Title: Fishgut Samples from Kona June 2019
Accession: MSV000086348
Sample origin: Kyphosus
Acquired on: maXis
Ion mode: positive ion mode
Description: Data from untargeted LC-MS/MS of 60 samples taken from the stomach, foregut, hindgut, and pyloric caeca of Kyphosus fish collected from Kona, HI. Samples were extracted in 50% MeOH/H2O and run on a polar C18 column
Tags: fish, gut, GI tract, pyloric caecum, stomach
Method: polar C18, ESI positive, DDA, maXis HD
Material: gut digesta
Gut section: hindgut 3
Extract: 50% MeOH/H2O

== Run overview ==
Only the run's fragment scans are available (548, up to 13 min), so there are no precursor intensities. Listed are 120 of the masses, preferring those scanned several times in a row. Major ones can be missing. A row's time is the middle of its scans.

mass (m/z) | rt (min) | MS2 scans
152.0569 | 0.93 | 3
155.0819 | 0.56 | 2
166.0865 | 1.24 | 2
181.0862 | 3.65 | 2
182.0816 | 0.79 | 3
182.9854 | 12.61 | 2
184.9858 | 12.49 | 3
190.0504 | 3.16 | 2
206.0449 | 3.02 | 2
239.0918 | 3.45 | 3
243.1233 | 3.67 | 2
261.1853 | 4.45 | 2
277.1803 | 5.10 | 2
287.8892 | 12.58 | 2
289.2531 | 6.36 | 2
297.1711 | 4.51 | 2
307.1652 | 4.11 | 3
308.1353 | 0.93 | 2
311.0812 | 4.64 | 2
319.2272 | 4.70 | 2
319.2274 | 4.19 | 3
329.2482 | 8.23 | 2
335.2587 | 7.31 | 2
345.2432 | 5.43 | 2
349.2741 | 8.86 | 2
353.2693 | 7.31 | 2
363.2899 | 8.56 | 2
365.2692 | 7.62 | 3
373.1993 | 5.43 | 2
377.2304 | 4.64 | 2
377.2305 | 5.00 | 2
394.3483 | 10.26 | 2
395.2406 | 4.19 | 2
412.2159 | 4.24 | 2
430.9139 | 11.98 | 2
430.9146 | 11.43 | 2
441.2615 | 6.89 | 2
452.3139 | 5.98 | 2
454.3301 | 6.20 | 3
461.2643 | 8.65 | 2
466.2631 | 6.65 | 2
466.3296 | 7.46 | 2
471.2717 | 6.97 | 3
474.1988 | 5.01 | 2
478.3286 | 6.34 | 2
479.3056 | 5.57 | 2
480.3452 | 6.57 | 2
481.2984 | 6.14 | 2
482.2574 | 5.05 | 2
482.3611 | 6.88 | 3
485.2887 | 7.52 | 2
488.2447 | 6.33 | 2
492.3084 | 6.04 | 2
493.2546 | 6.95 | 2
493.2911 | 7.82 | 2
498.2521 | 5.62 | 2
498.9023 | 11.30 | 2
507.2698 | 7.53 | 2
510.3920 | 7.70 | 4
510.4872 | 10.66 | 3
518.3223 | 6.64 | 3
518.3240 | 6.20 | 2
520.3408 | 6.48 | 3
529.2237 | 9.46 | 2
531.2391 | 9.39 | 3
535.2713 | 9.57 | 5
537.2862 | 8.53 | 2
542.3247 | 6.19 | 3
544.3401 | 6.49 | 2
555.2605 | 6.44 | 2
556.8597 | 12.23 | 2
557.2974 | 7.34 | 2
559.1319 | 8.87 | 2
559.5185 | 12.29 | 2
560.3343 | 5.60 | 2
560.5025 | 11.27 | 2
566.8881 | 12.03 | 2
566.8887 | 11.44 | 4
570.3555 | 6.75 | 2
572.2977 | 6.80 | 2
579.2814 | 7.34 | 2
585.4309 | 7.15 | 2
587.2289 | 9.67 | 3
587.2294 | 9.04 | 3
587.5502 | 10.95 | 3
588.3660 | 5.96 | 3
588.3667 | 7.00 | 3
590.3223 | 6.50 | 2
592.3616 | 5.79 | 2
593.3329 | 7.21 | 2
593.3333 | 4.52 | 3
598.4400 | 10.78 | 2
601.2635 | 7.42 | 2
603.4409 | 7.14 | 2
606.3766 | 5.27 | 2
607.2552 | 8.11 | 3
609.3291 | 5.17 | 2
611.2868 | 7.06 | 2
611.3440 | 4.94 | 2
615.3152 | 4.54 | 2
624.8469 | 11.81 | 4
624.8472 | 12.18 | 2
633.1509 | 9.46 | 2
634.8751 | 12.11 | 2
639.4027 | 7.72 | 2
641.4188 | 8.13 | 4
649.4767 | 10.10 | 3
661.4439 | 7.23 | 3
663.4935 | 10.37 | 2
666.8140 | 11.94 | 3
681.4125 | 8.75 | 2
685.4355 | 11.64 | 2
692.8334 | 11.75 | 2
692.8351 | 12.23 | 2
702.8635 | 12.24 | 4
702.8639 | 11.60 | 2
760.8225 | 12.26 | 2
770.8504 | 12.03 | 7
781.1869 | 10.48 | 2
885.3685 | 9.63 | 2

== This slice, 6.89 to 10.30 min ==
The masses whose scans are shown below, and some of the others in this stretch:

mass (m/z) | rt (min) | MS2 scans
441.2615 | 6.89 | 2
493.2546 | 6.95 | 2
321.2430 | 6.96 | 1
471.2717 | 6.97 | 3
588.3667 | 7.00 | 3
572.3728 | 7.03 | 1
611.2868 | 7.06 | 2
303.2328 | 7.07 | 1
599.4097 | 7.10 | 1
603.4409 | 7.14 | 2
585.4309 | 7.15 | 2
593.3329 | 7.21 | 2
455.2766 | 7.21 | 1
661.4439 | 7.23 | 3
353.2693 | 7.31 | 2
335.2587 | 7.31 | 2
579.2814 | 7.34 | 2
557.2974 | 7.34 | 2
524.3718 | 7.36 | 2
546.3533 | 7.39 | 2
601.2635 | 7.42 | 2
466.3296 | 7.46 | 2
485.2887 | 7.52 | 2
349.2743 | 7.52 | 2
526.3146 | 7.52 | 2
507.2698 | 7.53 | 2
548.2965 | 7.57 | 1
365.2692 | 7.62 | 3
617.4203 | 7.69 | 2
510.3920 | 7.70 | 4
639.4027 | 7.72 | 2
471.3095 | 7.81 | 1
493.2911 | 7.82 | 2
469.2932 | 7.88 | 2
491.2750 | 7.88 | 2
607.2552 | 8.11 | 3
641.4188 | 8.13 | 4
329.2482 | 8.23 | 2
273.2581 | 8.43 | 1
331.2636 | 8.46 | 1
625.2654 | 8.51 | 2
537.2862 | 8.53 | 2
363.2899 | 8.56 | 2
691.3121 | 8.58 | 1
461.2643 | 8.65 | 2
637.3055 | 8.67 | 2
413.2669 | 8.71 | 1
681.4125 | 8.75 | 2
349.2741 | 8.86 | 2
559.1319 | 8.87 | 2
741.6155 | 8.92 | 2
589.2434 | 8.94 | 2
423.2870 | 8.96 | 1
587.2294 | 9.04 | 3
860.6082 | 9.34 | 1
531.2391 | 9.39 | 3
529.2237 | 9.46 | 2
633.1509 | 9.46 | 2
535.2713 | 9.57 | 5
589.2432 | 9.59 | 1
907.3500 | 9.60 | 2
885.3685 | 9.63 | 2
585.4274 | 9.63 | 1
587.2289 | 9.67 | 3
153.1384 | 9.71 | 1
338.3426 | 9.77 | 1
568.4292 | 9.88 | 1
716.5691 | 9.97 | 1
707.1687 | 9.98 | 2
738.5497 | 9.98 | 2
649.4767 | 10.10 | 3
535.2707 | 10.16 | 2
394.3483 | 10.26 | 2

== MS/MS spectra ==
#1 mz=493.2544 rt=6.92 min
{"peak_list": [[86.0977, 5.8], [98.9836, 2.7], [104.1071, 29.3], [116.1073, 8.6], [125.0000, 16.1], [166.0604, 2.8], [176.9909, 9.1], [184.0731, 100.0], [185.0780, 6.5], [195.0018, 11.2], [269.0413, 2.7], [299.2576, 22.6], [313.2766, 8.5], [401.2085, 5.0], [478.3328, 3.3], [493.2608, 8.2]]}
By mass alone: 116.1073 C6H14NO+, 104.1071 C5H14NO+. Often a marker: 104.1071 (choline); isomers are possible.

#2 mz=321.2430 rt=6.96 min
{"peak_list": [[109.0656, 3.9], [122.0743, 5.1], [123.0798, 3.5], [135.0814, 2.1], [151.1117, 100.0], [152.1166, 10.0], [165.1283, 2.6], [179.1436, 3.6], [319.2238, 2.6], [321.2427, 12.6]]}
Tentatively 11-(3,4-dimethyl-5-propylfuran-2-yl)undec-10-enoic acid, CCCc1oc(C=CCCCCCCCCC(=O)O)c(C)c1C or a related isomer (C20H32O3, [M+H]+).
Assigned peaks: 321.2427 = precursor | 151.1117 = C10H15O+

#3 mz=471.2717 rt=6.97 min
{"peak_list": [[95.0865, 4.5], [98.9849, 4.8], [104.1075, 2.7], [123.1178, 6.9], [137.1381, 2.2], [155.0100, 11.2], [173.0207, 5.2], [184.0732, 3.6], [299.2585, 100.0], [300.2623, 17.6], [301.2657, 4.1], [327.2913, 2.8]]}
Lipid LPG 15:0 (C21H43O9P, [M+H]+); chains and positions are not fixed.
Assigned peaks: 299.2585 = C18H35O3+ | 173.0207 = C3H10O6P+ | 155.0100 = C3H8O5P+ | 123.1178 = C9H15+ | 98.9849 = H4O4P+ | 95.0865 = C7H11+

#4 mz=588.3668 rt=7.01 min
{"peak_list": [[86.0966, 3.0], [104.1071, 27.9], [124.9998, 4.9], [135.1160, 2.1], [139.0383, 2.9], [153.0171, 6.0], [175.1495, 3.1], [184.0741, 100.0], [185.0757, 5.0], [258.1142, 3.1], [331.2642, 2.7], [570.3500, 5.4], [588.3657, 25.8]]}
C30H55NO8P+; most likely C30H54NO8P as [M+H]+. No structure assigned.
Assigned peaks: 588.3657 = precursor | 184.0741 = C5H15NO4P+ | 124.9998 = C2H6O4P+ | 104.1071 = C5H14NO+

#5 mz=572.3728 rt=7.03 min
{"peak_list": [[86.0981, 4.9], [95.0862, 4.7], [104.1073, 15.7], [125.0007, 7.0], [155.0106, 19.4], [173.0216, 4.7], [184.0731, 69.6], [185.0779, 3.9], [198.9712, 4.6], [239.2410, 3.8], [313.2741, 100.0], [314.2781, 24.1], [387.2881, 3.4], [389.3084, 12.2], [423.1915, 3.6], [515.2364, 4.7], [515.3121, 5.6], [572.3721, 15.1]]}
LPC 22:4, C30H54NO7P, [M+H]+; lysophosphatidylcholine by its class-specific fragments.
Assigned peaks: 572.3721 = precursor | 515.3121 = C27H48O7P+ (loss of C3H7N) | 389.3084 = C28H39N+• | 313.2741 = C19H37O3+ | 184.0731 = C5H15NO4P+ | 173.0216 = C3H10O6P+ | 155.0106 = C3H8O5P+ | 125.0007 = C2H6O4P+ | 104.1073 = C5H14NO+ | 95.0862 = C7H11+

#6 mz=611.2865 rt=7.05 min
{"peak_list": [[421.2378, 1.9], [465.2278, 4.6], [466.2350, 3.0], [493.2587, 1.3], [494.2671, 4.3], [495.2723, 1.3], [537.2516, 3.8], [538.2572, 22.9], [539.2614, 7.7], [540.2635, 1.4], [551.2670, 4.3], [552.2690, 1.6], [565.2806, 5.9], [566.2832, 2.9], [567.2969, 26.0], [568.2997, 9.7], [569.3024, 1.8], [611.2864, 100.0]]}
C35H39N4O6+; most likely C35H38N4O6 as [M+H]+. No structure assigned. Class: Tetrapyrroles and derivatives.
Assigned peaks: 611.2864 = precursor | 567.2969 = C34H39N4O4+ (loss of CO2) | 565.2806 = C34H37N4O4+ (loss of CH2O2) | 551.2670 = C33H35N4O4+ (loss of C2H4O2) | 538.2572 = C32H34N4O4+• | 466.2350 = C26H32N3O5+

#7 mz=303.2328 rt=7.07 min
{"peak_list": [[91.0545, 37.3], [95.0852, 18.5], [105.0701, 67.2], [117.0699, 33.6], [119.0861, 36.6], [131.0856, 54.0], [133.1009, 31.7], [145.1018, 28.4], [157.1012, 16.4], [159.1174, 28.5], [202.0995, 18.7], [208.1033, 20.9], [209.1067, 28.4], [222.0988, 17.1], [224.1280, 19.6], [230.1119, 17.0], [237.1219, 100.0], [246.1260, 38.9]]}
The ion is C20H31O2+.
Assigned peaks: 159.1174 = C12H15+ | 157.1012 = C12H13+ | 145.1018 = C11H13+ | 133.1009 = C10H13+ | 131.0856 = C10H11+ | 119.0861 = C9H11+ | 117.0699 = C9H9+ | 105.0701 = C8H9+ | 95.0852 = C7H11+ | 91.0545 = C7H7+

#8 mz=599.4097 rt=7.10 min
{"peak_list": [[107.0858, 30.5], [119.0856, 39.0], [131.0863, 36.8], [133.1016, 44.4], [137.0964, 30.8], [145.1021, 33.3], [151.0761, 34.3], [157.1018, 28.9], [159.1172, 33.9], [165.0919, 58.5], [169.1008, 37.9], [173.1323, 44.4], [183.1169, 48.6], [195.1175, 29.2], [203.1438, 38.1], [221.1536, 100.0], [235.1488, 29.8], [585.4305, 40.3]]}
Tentative composition C40H55O4+. Class: Prenol lipids.
Assigned peaks: 235.1488 = C18H19+ | 221.1536 = C14H21O2+ | 203.1438 = C14H19O+ | 195.1175 = C15H15+ | 183.1169 = C14H15+ | 173.1323 = C13H17+ | 169.1008 = C13H13+ | 165.0919 = C10H13O2+ | 159.1172 = C12H15+ | 157.1018 = C12H13+ | 151.0761 = C9H11O2+ | 145.1021 = C11H13+ | 137.0964 = C9H13O+ | 133.1016 = C10H13+ | 131.0863 = C10H11+ | 119.0856 = C9H11+ | 107.0858 = C8H11+

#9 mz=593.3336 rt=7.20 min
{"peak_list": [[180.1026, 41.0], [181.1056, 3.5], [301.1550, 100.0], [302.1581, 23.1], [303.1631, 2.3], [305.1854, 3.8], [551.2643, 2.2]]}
The ion is C33H45N4O6+. Class: Tetrapyrroles and derivatives.
Assigned peaks: 301.1550 = C17H21N2O3+ | 180.1026 = C10H14NO2+

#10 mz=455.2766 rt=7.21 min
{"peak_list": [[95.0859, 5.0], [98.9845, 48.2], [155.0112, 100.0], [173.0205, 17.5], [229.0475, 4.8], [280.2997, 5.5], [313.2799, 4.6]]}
C21H44O8P+; most likely C21H43O8P as [M+H]+. No structure assigned. Class: Glycerophospholipids.
Assigned peaks: 229.0475 = C6H14O7P+ | 173.0205 = C3H10O6P+ | 155.0112 = C3H8O5P+ | 98.9845 = H4O4P+ | 95.0859 = C7H11+

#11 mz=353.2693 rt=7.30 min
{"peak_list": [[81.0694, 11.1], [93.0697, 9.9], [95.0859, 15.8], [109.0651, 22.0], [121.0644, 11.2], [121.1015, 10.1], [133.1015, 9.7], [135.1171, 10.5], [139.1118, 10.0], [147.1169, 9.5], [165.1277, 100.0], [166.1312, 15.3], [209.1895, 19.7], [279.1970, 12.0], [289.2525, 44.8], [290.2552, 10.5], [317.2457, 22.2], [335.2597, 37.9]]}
The ion is C21H37O4+.
Assigned peaks: 335.2597 = C21H35O3+ (loss of H2O) | 289.2525 = C20H33O+ (loss of CH2O2 + H2O) | 209.1895 = C14H25O+ | 165.1277 = C11H17O+ | 147.1169 = C11H15+ | 139.1118 = C9H15O+ | 135.1171 = C10H15+ | 133.1015 = C10H13+ | 121.1015 = C9H13+ | 121.0644 = C8H9O+ | 109.0651 = C7H9O+ | 95.0859 = C7H11+ | 93.0697 = C7H9+ | 81.0694 = C6H9+

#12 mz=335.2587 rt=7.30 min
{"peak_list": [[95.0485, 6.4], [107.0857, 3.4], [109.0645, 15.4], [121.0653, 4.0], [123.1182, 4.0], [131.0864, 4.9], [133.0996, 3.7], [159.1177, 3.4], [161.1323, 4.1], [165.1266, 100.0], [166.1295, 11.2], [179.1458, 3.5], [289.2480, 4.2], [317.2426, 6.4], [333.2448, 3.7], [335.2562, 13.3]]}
Tentative composition C21H35O3+. The call may need more than this one scan.
Assigned peaks: 335.2562 = precursor | 165.1266 = C11H17O+ | 161.1323 = C12H17+ | 131.0864 = C10H11+ | 109.0645 = C7H9O+ | 95.0485 = C6H7O+

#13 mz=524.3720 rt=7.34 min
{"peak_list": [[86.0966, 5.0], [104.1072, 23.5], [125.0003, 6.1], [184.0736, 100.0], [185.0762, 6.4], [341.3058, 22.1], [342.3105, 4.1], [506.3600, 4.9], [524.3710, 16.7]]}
Fragments are those of a lysophosphatidylcholine. Mass fits LPC 18:0, C26H54NO7P, as [M+H]+.
Assigned peaks: 524.3710 = precursor | 506.3600 = C26H53NO6P+ (loss of H2O) | 341.3058 = C21H41O3+ | 184.0736 = C5H15NO4P+ | 125.0003 = C2H6O4P+ | 104.1072 = C5H14NO+ | 86.0966 = C5H12N+

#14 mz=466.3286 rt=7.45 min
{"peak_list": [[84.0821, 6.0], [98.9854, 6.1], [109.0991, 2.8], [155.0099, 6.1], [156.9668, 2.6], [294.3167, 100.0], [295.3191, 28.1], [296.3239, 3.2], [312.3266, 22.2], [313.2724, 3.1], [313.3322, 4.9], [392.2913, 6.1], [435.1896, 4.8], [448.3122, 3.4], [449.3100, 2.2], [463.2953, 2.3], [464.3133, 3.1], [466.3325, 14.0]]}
Tentative composition C23H49NO6P+. A better scan would help confirm this.
Assigned peaks: 466.3325 = precursor | 312.3266 = C20H42NO+ | 294.3167 = C20H40N+ | 155.0099 = C3H8O5P+

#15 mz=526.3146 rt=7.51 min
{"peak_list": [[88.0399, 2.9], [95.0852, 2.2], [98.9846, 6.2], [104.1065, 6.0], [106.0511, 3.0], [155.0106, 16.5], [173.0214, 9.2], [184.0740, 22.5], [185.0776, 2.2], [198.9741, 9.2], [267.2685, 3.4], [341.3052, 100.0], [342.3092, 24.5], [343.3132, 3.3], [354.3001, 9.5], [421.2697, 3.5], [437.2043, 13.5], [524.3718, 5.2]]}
A weak lead: LPS 18:0, C24H48NO9P, [M+H]+.
Assigned peaks: 354.3001 = C21H40NO3+ | 341.3052 = C21H41O3+ | 184.0740 = C5H15NO4P+ | 173.0214 = C3H10O6P+ | 155.0106 = C3H8O5P+ | 104.1065 = C5H14NO+ | 98.9846 = H4O4P+

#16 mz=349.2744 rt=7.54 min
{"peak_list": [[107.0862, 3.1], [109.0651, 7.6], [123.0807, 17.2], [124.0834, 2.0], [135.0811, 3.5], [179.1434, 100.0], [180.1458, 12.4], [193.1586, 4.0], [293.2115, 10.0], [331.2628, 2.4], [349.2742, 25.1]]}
The ion is C22H37O3+.
Assigned peaks: 349.2742 = precursor | 293.2115 = C18H29O3+ (loss of C4H8) | 179.1434 = C12H19O+ | 123.0807 = C8H11O+ | 109.0651 = C7H9O+

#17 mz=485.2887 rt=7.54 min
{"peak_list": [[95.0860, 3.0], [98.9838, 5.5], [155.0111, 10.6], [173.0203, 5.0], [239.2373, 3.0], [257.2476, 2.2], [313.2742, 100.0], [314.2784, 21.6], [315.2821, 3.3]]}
C22H45O9P, seen as [M+H]+: LPG 16:0. Class: lysophosphatidylglycerol.
Assigned peaks: 313.2742 = C19H37O3+ | 257.2476 = C16H33O2+ | 239.2373 = C16H31O+ | 173.0203 = C3H10O6P+ | 155.0111 = C3H8O5P+

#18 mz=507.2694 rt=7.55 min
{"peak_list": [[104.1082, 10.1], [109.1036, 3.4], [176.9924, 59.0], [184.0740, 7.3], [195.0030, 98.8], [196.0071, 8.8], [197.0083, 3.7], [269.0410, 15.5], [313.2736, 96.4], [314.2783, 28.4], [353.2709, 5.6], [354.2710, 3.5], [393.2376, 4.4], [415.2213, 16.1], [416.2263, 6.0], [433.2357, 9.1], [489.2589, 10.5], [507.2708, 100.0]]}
Elutes with scan 17, and together they fit one molecule, C22H45O9P, as [M+H]+ there and [M+Na]+ here. Probably LPG 16:0, C22H45O9P, as [M+Na]+.
Assigned peaks: 507.2708 = precursor | 489.2589 = C22H43NaO8P+ (loss of H2O) | 433.2357 = C21H38O7P+ | 415.2213 = C19H37NaO6P+ (loss of C3H8O3) | 393.2376 = C17H39NaO6P+ | 313.2736 = C19H37O3+ | 269.0410 = C6H15NaO8P+ | 195.0030 = C3H9NaO6P+ | 176.9924 = C3H7NaO5P+

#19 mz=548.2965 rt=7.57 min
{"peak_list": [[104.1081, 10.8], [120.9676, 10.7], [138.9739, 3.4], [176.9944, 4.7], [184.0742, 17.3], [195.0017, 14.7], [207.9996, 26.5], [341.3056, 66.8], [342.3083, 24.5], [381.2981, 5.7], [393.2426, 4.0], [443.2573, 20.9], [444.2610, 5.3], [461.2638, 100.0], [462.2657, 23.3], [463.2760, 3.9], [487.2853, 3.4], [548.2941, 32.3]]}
Comes out with scan 15, and together they fit one molecule, C24H48NO9P, as [M+H]+ there and [M+Na]+ here. A weak lead: LPS 18:0, C24H48NO9P, [M+Na]+.
Assigned peaks: 548.2941 = precursor | 461.2638 = C21H43NaO7P+ (loss of C3H5NO2) | 443.2573 = C23H40O6P+ | 381.2981 = C21H42NaO4+ | 341.3056 = C21H41O3+ | 104.1081 = C5H14NO+

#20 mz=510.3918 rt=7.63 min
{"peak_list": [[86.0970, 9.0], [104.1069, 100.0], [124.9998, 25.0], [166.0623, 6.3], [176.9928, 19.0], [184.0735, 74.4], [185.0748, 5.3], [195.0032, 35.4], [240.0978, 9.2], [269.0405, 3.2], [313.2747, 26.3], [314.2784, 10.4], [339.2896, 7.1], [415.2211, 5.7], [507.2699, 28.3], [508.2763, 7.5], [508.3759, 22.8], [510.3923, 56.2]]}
A weak lead: LPC O-18:0, C26H56NO6P, [M+H]+.
Assigned peaks: 510.3923 = precursor | 313.2747 = C19H37O3+ | 184.0735 = C5H15NO4P+ | 166.0623 = C5H13NO3P+ | 124.9998 = C2H6O4P+ | 104.1069 = C5H14NO+ | 86.0970 = C5H12N+

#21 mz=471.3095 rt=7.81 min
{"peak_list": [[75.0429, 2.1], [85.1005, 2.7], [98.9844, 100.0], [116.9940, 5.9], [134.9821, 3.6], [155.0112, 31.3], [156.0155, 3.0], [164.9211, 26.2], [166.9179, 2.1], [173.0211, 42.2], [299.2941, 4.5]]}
A weak lead: LPG O-16:0, C22H47O8P, [M+H]+.
Assigned peaks: 299.2941 = C19H39O2+ | 173.0211 = C3H10O6P+ | 155.0112 = C3H8O5P+ | 98.9844 = H4O4P+

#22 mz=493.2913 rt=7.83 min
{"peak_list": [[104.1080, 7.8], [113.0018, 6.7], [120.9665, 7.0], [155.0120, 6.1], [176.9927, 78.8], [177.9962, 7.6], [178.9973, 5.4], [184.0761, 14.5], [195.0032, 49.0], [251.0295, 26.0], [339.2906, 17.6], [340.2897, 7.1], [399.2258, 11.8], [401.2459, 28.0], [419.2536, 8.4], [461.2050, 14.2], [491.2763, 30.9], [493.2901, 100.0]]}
Comes out with scan 21, and the two masses fit one molecule, C22H47O8P, as [M+H]+ there and [M+Na]+ here. A weak lead: LPG O-16:0, C22H47O8P, [M+Na]+.
Assigned peaks: 493.2901 = precursor | 419.2536 = C19H41NaO6P+ (loss of C3H6O2) | 401.2459 = C21H38O5P+ | 339.2906 = C21H39O3+ | 251.0295 = C6H13NaO7P+ | 195.0032 = C3H9NaO6P+ | 176.9927 = C3H7NaO5P+

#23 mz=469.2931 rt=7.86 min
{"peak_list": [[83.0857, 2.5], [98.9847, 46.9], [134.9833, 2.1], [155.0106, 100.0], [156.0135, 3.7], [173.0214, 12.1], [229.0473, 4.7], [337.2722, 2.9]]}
A weak lead: LPG O-16:1, C22H45O8P, [M+H]+.
Assigned peaks: 229.0473 = C6H14O7P+ | 173.0214 = C3H10O6P+ | 155.0106 = C3H8O5P+ | 98.9847 = H4O4P+

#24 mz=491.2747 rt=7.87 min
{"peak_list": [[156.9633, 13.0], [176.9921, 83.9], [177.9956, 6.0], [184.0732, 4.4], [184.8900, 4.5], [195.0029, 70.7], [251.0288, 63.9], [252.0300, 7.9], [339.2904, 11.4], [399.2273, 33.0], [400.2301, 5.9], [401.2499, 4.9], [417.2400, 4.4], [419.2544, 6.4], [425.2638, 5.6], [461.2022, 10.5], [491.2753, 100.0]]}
Elutes with scan 23, and the two masses fit one molecule, C22H45O8P, as [M+H]+ there and [M+Na]+ here. A weak lead: LPG O-16:1, C22H45O8P, [M+Na]+.
Assigned peaks: 491.2753 = precursor | 419.2544 = C19H41NaO6P+ (loss of C3H4O2) | 417.2400 = C21H38O6P+ | 399.2273 = C19H37NaO5P+ (loss of C3H8O3) | 339.2904 = C21H39O3+ | 251.0288 = C6H13NaO7P+ | 195.0029 = C3H9NaO6P+ | 176.9921 = C3H7NaO5P+

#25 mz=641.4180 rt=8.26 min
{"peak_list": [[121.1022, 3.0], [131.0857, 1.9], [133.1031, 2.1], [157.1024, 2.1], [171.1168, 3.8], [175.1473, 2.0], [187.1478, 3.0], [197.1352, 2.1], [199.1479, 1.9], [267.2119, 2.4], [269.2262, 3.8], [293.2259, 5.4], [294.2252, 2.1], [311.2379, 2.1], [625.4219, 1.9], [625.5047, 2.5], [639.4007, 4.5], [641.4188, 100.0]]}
By mass alone: 171.1168 C13H15+, 131.0857 C10H11+.

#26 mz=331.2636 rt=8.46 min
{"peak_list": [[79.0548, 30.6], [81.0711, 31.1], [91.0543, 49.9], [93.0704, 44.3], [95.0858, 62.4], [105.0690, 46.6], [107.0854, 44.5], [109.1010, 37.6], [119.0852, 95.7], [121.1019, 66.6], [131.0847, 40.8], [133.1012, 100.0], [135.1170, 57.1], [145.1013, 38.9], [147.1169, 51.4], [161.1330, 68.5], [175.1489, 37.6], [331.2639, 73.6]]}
A weak lead: FA 22:4;O, C22H36O3, [M+H-H2O]+.
Assigned peaks: 331.2639 = precursor | 175.1489 = C13H19+ | 161.1330 = C12H17+ | 147.1169 = C11H15+ | 145.1013 = C11H13+ | 135.1170 = C10H15+ | 133.1012 = C10H13+ | 121.1019 = C9H13+ | 119.0852 = C9H11+ | 109.1010 = C8H13+ | 107.0854 = C8H11+ | 95.0858 = C7H11+ | 93.0704 = C7H9+ | 91.0543 = C7H7+ | 79.0548 = C6H7+

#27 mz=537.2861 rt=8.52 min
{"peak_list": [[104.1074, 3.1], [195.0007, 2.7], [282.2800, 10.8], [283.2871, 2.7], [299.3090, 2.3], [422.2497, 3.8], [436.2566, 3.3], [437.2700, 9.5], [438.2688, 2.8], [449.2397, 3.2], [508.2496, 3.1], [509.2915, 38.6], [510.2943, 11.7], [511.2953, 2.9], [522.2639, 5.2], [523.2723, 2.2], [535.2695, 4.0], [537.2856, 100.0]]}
Tentative composition C33H37N4O3+.
Ranked candidates for C33H36N4O3 [M+H]+: C=Cc1c2[nH]c(c1C)C=C1NC(=C3CC(=O)OC(=O)c4c3[nH]c(c4C)C=c3[nH]c(c(C)c3CC)=C2)C(CC)C1C, p=0.10 | C=CC1=C(C)C2=CC3=NC(C4C(=O)OC(=O)c5c4[nH]c(c5C)C=c4[nH]c(c(C)c4CC)=CC1=N2)C(CCC)C3C, p=0.07 | C=Cc1c(C)c2cc3nc(c(C)c4nc(cc5[nH]c(cc1[nH]2)c(C)c5CC)C(C)=C4)C(CCC(=O)OC=O)C3C, p=0.05 | something else, p=0.78
Assigned peaks: 537.2856 = precursor | 523.2723 = C32H35N4O3+ (loss of CH2) | 522.2639 = C32H34N4O3+• | 509.2915 = C32H37N4O2+ (loss of CO) | 437.2700 = C29H33N4+ | 422.2497 = C30H32NO+ | 104.1074 = C5H14NO+

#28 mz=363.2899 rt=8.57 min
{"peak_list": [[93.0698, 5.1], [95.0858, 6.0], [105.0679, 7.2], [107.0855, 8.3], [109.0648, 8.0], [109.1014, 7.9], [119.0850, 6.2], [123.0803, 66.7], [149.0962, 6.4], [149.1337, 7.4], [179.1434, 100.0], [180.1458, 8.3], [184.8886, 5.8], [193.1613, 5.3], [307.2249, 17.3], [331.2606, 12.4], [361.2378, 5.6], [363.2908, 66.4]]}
Tentatively methyl 11-(3,4-dimethyl-5-pentylfuran-2-yl)undec-10-enoate, CCCCCc1oc(C=CCCCCCCCCC(=O)OC)c(C)c1C or a related isomer (C23H38O3, [M+H]+).
Assigned peaks: 363.2908 = precursor | 179.1434 = C12H19O+ | 149.0962 = C10H13O+ | 123.0803 = C8H11O+ | 119.0850 = C9H11+ | 109.1014 = C8H13+ | 109.0648 = C7H9O+ | 107.0855 = C8H11+ | 95.0858 = C7H11+ | 93.0698 = C7H9+

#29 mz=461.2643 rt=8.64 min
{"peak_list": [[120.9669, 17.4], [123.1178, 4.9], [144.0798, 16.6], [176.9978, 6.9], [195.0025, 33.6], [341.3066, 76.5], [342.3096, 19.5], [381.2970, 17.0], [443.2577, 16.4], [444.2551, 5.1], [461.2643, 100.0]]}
The ion is C21H43NaO7P+.

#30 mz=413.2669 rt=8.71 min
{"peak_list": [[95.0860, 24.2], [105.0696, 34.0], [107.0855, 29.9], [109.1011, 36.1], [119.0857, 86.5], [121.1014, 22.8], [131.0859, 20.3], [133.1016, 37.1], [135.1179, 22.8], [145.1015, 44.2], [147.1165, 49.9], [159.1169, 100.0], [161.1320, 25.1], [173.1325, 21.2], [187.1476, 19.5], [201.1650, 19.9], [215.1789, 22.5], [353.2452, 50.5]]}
C24H38NaO4+; most likely C24H38O4 as [M+Na]+. No structure assigned.
Assigned peaks: 353.2452 = C22H34NaO2+ (loss of C2H4O2) | 215.1789 = C16H23+ | 201.1650 = C15H21+ | 187.1476 = C14H19+ | 173.1325 = C13H17+ | 161.1320 = C12H17+ | 159.1169 = C12H15+ | 147.1165 = C11H15+ | 145.1015 = C11H13+ | 135.1179 = C10H15+ | 133.1016 = C10H13+ | 131.0859 = C10H11+ | 121.1014 = C9H13+ | 119.0857 = C9H11+ | 109.1011 = C8H13+ | 107.0855 = C8H11+ | 105.0696 = C8H9+ | 95.0860 = C7H11+

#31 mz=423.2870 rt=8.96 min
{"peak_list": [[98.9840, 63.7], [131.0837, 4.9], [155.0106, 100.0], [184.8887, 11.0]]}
Probably LPA O-18:1, C21H43O6P, as [M+H]+.
Assigned peaks: 155.0106 = C3H8O5P+ | 98.9840 = H4O4P+

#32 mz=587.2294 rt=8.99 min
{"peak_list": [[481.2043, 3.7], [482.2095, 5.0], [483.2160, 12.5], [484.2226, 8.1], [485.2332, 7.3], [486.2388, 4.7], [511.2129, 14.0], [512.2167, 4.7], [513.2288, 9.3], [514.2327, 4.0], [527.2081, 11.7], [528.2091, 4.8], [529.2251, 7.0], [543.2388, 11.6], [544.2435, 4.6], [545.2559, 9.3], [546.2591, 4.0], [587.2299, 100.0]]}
Precursor loses CO2 to 543.2388, C2H4O2 to 527.2081, C2H2O3 to 513.2288.

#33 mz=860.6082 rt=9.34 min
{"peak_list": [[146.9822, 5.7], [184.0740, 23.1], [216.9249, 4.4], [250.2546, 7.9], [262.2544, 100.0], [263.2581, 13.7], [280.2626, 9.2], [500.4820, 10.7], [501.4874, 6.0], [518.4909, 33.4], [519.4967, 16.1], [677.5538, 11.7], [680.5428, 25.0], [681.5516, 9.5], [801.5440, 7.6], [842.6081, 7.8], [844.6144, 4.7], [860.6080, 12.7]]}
The ion is C46H86NO13+.

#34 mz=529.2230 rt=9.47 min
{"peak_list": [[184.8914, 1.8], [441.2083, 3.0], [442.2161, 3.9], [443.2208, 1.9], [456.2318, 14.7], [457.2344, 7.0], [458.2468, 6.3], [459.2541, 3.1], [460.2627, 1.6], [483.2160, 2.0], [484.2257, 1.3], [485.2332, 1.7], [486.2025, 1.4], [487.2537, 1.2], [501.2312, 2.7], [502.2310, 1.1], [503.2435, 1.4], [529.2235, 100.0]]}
Tentative composition C33H29N4O3+. A better scan would help confirm this.

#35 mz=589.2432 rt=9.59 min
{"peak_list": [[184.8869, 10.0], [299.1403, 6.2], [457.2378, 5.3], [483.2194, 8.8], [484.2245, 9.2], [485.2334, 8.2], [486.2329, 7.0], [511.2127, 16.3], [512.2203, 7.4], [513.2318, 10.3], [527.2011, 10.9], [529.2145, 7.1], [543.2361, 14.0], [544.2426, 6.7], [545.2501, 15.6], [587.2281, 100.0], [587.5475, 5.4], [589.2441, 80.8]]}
Tentative composition C35H33N4O5+.

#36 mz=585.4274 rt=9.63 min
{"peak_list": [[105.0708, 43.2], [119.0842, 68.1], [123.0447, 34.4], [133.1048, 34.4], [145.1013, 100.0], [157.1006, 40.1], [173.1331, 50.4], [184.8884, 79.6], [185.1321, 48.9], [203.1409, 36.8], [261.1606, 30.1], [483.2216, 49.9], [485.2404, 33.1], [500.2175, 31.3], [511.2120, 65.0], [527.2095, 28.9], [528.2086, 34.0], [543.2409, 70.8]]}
Tentative composition C35H57N2O5+.

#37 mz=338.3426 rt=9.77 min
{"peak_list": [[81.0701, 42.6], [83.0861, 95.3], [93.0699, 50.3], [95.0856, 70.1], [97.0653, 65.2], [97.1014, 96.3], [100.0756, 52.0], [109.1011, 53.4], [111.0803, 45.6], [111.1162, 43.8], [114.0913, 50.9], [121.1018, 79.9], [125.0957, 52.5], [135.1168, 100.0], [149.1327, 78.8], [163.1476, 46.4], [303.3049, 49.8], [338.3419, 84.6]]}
C22H44NO+; most likely C22H43NO as [M+H]+. No structure assigned. Class: Fatty Acyls.
Assigned peaks: 338.3419 = precursor | 303.3049 = C22H39+ (loss of H2O + NH3) | 163.1476 = C12H19+ | 149.1327 = C11H17+ | 135.1168 = C10H15+ | 125.0957 = C8H13O+ | 121.1018 = C9H13+ | 114.0913 = C6H12NO+ | 111.1162 = C8H15+ | 111.0803 = C7H11O+ | 109.1011 = C8H13+ | 100.0756 = C5H10NO+ | 97.1014 = C7H13+ | 97.0653 = C6H9O+ | 95.0856 = C7H11+ | 93.0699 = C7H9+ | 83.0861 = C6H11+ | 81.0701 = C6H9+

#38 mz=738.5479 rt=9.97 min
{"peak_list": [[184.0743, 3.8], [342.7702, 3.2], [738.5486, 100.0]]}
C42H77NO7P+; most likely C42H76NO7P as [M+H]+. No structure assigned. Class: Glycerophospholipids. A better scan would help confirm this.
Assigned peaks: 738.5486 = precursor | 184.0743 = C5H15NO4P+

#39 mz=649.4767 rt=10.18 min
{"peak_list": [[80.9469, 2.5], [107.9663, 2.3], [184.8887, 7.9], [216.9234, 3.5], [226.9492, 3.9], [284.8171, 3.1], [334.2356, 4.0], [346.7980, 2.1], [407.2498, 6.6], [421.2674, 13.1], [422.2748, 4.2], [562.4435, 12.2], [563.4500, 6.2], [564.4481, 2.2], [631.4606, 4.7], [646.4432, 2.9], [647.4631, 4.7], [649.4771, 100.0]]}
The ion is C35H66N2NaO7+. A better scan would help confirm this.

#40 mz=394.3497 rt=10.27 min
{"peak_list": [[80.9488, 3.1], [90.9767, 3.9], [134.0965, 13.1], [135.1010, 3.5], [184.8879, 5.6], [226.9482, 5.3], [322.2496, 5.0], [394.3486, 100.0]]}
Tentatively DODPA, CC(C)(C)CC(C)(C)c1ccc(Nc2ccc(C(C)(C)CC(C)(C)C)cc2)cc1 (C28H43N, [M+H]+).

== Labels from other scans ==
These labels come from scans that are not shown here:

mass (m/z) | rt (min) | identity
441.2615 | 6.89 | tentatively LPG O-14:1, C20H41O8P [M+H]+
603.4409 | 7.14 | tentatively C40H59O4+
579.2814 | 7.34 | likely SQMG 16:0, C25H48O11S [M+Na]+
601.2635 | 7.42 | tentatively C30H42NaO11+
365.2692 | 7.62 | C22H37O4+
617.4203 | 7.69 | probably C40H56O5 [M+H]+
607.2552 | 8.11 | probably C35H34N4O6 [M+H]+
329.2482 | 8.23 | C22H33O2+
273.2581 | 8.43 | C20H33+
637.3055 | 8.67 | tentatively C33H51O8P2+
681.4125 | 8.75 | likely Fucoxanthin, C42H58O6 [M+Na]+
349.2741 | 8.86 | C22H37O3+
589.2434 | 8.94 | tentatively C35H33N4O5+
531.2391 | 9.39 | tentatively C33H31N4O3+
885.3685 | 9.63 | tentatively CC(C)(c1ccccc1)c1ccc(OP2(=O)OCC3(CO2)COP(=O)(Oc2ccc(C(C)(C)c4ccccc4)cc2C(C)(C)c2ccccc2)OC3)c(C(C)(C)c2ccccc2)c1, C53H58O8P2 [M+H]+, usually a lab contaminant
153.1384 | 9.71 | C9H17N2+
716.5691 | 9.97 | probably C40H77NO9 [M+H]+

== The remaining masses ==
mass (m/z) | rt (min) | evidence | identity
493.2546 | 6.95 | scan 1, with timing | probably [M+Na]+ of the molecule that gives 471.2717 (LPG 15:0)
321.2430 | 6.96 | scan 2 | tentatively 11-(3,4-dimethyl-5-propylfuran-2-yl)undec-10-enoic acid or an isomer, C20H32O3 [M+H]+
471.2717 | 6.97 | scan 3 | LPG 15:0, C21H43O9P [M+H]+
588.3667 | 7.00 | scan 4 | probably C30H54NO8P [M+H]+
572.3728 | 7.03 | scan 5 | LPC 22:4, C30H54NO7P [M+H]+
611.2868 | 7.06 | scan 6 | probably C35H38N4O6 [M+H]+
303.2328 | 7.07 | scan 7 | C20H31O2+
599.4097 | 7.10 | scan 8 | tentatively C40H55O4+
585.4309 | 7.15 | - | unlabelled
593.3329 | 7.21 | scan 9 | C33H45N4O6+
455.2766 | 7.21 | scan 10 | probably C21H43O8P [M+H]+
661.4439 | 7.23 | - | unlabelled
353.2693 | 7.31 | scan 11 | C21H37O4+
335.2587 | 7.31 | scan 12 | tentatively C21H35O3+
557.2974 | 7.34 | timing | probably [M+H]+ of the molecule that gives 579.2814 (likely SQMG 16:0)
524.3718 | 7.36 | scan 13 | LPC 18:0, C26H54NO7P [M+H]+
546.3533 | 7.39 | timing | probably [M+Na]+ of the molecule that gives 524.3718 (LPC 18:0)
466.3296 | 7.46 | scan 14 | tentatively C23H49NO6P+
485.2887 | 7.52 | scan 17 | putatively LPG 16:0, C22H45O9P [M+H]+
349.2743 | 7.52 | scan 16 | C22H37O3+
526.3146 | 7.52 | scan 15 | tentatively LPS 18:0, C24H48NO9P [M+H]+
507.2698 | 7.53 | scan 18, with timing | probably [M+Na]+ of the molecule that gives 485.2887 (putatively LPG 16:0)
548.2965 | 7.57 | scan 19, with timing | probably [M+Na]+ of the molecule that gives 526.3146 (tentatively LPS 18:0)
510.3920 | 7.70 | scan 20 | tentatively LPC O-18:0, C26H56NO6P [M+H]+
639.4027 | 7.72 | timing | probably [M+Na]+ of the molecule that gives 617.4203 (C40H56O5)
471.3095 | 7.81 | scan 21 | tentatively LPG O-16:0, C22H47O8P [M+H]+
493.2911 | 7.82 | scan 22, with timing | probably [M+Na]+ of the molecule that gives 471.3095 (tentatively LPG O-16:0)
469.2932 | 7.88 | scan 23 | tentatively LPG O-16:1, C22H45O8P [M+H]+
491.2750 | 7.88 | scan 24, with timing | probably [M+Na]+ of the molecule that gives 469.2932 (tentatively LPG O-16:1)
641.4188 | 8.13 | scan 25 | unlabelled
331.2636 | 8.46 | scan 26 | tentatively FA 22:4;O, C22H36O3 [M+H-H2O]+
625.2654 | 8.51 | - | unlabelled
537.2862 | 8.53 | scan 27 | tentatively C33H37N4O3+
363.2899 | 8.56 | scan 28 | tentatively methyl 11-(3,4-dimethyl-5-pentylfuran-2-yl)undec-10-enoate or an isomer, C23H38O3 [M+H]+
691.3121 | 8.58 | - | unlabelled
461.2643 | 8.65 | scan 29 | probably C21H43NaO7P+
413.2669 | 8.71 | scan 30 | probably C24H38O4 [M+Na]+
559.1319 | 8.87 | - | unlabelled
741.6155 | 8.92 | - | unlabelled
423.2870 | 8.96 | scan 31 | likely LPA O-18:1, C21H43O6P [M+H]+
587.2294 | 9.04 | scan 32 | unlabelled
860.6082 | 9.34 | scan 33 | probably C46H86NO13+
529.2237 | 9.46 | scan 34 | tentatively C33H29N4O3+
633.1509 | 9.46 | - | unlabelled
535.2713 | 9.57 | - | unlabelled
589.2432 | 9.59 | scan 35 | tentatively C35H33N4O5+
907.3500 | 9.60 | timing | probably [M+Na]+ of the molecule that gives 885.3685 (C53H58O8P2), usually a lab contaminant
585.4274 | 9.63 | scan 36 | tentatively C35H57N2O5+
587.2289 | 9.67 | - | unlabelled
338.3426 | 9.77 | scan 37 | probably C22H43NO [M+H]+
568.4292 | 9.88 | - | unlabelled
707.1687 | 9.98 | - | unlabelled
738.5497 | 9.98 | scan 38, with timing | probably C42H76NO7P [M+H]+, though it may just be [M+Na]+ of the molecule that gives 716.5691 (C40H77NO9)
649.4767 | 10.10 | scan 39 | probably C35H66N2NaO7+
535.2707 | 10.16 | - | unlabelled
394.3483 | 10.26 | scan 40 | tentatively DODPA, C28H43N [M+H]+, usually a lab contaminant

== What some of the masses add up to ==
- At 6.97 min, 2 masses probably come from one molecule, LPG 15:0 (C21H43O9P): 471.2717 [M+H]+ and 493.2546 [M+Na]+.
- At 7.34 min, 2 masses probably come from one molecule, likely SQMG 16:0 (C25H48O11S): 579.2814 [M+Na]+ and 557.2974 [M+H]+.
- At 7.36 min, 2 masses probably come from one molecule, LPC 18:0 (C26H54NO7P): 524.3718 [M+H]+ and 546.3533 [M+Na]+.
- At 7.52 min, 2 masses probably come from one molecule, putatively LPG 16:0 (C22H45O9P): 485.2887 [M+H]+ and 507.2698 [M+Na]+.
- At 7.52 min, 2 masses probably come from one molecule, tentatively LPS 18:0 (C24H48NO9P): 526.3146 [M+H]+ and 548.2965 [M+Na]+.
- At 7.69 min, 2 masses probably come from one molecule, C40H56O5: 617.4203 [M+H]+ and 639.4027 [M+Na]+.
- At 7.81 min, 2 masses probably come from one molecule, tentatively LPG O-16:0 (C22H47O8P): 471.3095 [M+H]+ and 493.2911 [M+Na]+.
- At 7.88 min, 2 masses probably come from one molecule, tentatively LPG O-16:1 (C22H45O8P): 469.2932 [M+H]+ and 491.2750 [M+Na]+.
- At 9.63 min, 2 masses probably come from one molecule, tentatively CC(C)(c1ccccc1)c1ccc(OP2(=O)OCC3(CO2)COP(=O)(Oc2ccc(C(C)(C)c4ccccc4)cc2C(C)(C)c2ccccc2)OC3)c(C(C)(C)c2ccccc2)c1 (C53H58O8P2), usually a lab contaminant: 885.3685 [M+H]+ and 907.3500 [M+Na]+.